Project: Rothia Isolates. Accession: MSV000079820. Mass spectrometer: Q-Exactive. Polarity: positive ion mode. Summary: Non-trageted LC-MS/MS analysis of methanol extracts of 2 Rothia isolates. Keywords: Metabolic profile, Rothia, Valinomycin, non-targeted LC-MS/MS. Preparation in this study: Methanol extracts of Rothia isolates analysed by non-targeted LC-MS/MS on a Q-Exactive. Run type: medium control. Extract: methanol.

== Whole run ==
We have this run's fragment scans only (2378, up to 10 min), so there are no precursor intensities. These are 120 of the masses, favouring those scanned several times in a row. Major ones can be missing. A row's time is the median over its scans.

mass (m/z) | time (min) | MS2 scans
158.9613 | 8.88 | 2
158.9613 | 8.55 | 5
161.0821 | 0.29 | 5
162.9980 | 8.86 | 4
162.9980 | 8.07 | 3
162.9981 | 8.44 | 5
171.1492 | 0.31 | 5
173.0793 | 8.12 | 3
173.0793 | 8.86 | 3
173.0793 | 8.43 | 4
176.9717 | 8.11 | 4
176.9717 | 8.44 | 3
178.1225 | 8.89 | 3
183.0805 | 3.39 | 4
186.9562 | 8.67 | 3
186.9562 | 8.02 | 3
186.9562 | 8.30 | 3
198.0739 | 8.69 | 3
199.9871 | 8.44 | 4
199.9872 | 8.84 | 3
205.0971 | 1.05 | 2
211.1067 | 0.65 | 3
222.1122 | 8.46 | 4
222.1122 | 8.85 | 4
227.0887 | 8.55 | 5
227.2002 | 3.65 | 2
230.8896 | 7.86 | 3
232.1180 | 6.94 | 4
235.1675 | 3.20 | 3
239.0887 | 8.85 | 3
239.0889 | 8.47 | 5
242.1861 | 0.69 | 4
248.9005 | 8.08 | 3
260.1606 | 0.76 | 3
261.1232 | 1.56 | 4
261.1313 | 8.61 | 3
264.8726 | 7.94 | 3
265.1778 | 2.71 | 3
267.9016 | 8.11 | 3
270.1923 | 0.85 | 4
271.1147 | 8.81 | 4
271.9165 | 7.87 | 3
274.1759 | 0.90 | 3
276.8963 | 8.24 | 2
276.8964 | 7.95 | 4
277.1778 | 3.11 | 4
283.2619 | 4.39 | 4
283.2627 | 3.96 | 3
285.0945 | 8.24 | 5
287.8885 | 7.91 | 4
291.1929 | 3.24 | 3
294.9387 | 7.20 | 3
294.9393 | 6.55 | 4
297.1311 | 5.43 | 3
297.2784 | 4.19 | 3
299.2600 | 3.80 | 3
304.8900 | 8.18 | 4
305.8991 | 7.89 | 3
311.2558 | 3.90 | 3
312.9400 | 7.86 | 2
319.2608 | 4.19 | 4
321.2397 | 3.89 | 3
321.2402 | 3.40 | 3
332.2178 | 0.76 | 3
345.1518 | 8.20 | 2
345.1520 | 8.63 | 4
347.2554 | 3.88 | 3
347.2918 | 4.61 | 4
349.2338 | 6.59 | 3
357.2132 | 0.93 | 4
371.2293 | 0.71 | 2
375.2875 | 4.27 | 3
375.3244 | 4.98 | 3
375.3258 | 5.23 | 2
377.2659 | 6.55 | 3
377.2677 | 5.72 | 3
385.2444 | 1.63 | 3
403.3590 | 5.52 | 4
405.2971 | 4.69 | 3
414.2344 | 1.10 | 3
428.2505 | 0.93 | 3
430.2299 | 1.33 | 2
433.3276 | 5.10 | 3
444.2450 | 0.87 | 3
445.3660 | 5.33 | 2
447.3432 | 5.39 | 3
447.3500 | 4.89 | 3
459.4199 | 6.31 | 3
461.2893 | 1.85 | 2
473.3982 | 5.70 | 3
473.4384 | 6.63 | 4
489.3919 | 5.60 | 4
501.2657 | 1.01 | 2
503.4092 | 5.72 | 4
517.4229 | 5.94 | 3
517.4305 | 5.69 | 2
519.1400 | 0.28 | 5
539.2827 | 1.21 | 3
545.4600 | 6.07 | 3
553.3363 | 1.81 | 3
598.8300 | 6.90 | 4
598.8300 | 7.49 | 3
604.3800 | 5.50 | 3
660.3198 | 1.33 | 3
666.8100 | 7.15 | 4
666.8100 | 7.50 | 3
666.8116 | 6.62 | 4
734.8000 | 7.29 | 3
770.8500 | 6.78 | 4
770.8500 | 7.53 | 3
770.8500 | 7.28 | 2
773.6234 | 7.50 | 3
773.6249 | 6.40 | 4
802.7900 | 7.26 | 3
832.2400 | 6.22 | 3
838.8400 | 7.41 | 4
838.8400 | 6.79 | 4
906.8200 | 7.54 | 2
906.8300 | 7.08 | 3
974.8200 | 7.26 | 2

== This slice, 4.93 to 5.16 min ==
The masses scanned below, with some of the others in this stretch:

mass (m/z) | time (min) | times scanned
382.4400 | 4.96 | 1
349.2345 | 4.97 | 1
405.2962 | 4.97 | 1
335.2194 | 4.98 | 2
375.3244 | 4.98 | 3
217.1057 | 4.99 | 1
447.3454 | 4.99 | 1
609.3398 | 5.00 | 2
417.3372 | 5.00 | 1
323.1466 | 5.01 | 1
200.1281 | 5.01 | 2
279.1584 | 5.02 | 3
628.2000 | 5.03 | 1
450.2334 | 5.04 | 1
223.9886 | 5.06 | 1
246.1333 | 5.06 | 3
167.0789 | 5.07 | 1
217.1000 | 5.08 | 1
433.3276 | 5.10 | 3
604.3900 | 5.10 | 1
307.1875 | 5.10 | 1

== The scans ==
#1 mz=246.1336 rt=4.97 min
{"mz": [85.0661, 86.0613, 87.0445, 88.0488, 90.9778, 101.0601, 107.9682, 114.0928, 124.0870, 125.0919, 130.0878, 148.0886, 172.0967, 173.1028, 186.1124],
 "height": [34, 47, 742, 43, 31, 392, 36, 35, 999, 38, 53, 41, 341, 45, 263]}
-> Neutral losses: C2H4O2 to 186.1124. Fragments with one fitting formula: 172.0967 C8H14NO3+, 124.0870 C6H10N3+, 101.0601 C5H9O2+, 87.0445 C4H7O2+. No confident formula. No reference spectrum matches.

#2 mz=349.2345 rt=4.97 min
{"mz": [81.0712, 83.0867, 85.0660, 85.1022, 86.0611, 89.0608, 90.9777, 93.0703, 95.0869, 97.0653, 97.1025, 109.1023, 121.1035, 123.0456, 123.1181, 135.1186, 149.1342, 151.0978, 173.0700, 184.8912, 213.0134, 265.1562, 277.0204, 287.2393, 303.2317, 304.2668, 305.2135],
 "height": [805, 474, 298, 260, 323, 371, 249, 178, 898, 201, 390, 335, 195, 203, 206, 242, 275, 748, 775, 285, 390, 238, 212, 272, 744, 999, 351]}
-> Fragments with one fitting formula: 151.0978 C7H11N4+, 97.0653 C6H9O+, 93.0703 C7H9+. No confident formula. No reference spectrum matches.

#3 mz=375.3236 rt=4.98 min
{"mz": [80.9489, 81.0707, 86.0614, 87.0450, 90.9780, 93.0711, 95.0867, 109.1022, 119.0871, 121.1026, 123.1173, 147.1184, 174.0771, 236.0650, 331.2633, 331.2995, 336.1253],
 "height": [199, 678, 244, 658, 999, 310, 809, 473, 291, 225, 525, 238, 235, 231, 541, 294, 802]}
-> Fragments with one fitting formula: 174.0771 C8H8N5+, 123.1173 C9H15+. No confident formula. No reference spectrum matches.

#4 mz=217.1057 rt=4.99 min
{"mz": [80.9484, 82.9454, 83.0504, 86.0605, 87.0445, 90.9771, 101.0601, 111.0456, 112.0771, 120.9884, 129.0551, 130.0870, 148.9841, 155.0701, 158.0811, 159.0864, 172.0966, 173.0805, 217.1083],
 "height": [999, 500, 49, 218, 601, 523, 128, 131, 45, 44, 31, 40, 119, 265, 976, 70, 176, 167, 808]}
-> Fragments with one fitting formula: 172.0966 C8H14NO3+, 158.0811 C7H12NO3+, 155.0701 C8H11O3+, 101.0601 C5H9O2+, 87.0445 C4H7O2+, 86.0605 C4H8NO+. No confident formula. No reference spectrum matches.

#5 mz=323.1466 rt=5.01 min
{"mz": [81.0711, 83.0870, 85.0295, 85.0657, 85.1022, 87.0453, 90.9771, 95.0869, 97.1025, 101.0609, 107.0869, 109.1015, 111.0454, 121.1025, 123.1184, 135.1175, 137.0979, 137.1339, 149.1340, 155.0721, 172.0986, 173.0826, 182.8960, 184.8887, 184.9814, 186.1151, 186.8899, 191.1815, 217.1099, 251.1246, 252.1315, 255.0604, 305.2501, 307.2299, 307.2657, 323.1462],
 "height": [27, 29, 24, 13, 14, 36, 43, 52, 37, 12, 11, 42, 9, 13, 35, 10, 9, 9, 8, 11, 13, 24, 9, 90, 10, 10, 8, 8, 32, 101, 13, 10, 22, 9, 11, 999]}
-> Best ion formula, uncertain: C15H24NaO6+. Another ion of the same compound would help confirm this.

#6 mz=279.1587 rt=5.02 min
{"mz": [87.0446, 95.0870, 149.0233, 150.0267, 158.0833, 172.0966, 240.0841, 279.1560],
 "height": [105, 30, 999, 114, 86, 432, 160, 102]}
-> Likely formula C16H22O4 ([M+H]+, ion C16H23O4+). Confidence 0.76.
Peaks: m/z 87.0446 C4H7O2+; m/z 149.0233 C8H5O3+; m/z 279.1560 precursor
Ranked candidates for C16H22O4 [M+H]+: 0.26 Dibutyl phthalate, CCCCOC(=O)c1ccccc1C(=O)OCCCC; 0.03 Diisobutyl phthalate, CC(C)COC(=O)c1ccccc1C(=O)OCC(C)C; 0.71 none of these

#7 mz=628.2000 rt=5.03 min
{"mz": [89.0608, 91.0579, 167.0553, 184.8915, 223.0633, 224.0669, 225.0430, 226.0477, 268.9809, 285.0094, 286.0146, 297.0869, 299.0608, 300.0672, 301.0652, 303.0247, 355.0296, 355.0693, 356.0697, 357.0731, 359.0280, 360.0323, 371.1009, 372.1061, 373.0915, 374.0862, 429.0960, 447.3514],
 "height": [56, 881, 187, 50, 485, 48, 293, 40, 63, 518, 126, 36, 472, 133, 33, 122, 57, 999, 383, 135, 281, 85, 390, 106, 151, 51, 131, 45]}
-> Reads as siloxane background ion. Confidence 0.95.

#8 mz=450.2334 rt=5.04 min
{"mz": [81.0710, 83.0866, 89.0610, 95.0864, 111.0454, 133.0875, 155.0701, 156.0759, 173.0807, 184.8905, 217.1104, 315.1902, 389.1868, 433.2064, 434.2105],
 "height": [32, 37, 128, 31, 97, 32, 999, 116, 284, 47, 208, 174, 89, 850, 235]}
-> Neutral losses: NH3 to 433.2064. Fragments with one fitting formula: 155.0701 C8H11O3+. No confident formula. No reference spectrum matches.

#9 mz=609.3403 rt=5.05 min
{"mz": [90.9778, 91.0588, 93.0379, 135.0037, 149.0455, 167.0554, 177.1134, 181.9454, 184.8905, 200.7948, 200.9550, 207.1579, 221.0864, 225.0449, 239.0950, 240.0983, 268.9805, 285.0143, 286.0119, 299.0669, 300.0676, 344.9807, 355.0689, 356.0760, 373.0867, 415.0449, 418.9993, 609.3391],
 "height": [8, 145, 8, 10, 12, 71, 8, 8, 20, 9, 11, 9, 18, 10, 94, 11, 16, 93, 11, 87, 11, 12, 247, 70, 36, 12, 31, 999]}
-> Reads as siloxane background ion. Confidence 0.95.

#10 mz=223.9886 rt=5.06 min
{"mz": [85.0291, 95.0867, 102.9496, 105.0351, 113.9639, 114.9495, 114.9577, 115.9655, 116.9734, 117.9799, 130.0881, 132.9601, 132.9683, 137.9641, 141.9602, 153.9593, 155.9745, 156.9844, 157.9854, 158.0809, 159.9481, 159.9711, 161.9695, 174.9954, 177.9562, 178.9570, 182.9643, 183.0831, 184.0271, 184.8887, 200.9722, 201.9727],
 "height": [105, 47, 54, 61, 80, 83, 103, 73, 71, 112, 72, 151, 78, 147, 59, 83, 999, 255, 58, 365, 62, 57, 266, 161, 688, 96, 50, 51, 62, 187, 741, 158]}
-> Reads as inorganic or metal-containing ion. Confidence 0.80.

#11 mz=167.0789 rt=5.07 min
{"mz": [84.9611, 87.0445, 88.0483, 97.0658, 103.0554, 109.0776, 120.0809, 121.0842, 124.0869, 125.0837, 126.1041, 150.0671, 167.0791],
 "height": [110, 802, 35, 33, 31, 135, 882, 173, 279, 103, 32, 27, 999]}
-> Fragments with one fitting formula: 87.0445 C4H7O2+. No confident formula. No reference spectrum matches.

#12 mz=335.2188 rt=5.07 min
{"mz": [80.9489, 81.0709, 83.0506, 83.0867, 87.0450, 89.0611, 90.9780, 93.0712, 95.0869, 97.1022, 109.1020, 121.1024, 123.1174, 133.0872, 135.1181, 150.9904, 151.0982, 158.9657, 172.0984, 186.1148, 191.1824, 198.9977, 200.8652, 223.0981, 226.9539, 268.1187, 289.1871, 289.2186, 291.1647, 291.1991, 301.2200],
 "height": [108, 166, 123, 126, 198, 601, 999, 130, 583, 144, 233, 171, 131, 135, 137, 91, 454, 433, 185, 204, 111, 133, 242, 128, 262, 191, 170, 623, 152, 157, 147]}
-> Fragments with one fitting formula: 151.0982 C7H11N4+, 123.1174 C9H15+. No confident formula. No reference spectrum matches.

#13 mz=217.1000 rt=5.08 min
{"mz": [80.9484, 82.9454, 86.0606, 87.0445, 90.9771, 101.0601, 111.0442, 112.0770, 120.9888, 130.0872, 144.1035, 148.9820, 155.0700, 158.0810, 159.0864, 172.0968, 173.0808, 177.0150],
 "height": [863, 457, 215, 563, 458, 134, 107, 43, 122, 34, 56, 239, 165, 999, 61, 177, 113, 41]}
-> Fragments with one fitting formula: 111.0442 C6H7O2+, 101.0601 C5H9O2+, 87.0445 C4H7O2+, 86.0606 C4H8NO+. No confident formula. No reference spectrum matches.

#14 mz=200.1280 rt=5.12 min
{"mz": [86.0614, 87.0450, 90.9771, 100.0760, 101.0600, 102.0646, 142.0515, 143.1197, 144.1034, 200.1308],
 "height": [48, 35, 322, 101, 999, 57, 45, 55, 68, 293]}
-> Composition C10H18NO3+; not identified further. Confidence 0.98.
Peaks: m/z 100.0760 C5H10NO+; m/z 101.0600 C5H9O2+ loss of C5H9NO

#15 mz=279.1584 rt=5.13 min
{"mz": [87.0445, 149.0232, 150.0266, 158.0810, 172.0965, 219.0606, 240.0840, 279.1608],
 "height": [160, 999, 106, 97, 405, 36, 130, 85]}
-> Likely formula C16H22O4 ([M+H]+, ion C16H23O4+). Confidence 0.76. Class: Benzene and substituted derivatives.
Peaks: m/z 87.0445 C4H7O2+; m/z 149.0232 C8H5O3+; m/z 279.1608 precursor
Ranked candidates for C16H22O4 [M+H]+: 0.26 Dibutyl phthalate, CCCCOC(=O)c1ccccc1C(=O)OCCCC; 0.03 Diisobutyl phthalate, CC(C)COC(=O)c1ccccc1C(=O)OCC(C)C; 0.71 none of these

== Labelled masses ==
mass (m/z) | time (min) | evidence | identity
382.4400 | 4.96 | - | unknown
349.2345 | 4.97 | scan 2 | unknown
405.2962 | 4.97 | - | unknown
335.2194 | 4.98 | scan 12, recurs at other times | unknown (perhaps background, or a peak's tail)
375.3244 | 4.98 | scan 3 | unknown
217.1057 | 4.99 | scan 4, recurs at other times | unknown (perhaps background, or a peak's tail)
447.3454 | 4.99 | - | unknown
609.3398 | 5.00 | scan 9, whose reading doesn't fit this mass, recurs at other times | unknown (perhaps background, or a peak's tail)
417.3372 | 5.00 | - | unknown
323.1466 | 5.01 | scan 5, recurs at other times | tentatively C15H24NaO6+ (perhaps background, or a peak's tail)
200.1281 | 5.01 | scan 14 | C10H18NO3+
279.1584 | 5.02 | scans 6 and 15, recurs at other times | probably C16H22O4 [M+H]+ (perhaps background, or a peak's tail)
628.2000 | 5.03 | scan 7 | probably a siloxane background ion
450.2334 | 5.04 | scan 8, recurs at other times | unknown (perhaps background, or a peak's tail)
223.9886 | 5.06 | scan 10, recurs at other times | probably an inorganic or metal-containing ion (perhaps background, or a peak's tail)
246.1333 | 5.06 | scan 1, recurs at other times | unknown (perhaps background, or a peak's tail)
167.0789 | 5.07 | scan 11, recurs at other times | unknown (perhaps background, or a peak's tail)
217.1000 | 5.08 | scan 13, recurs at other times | unknown (perhaps background, or a peak's tail)
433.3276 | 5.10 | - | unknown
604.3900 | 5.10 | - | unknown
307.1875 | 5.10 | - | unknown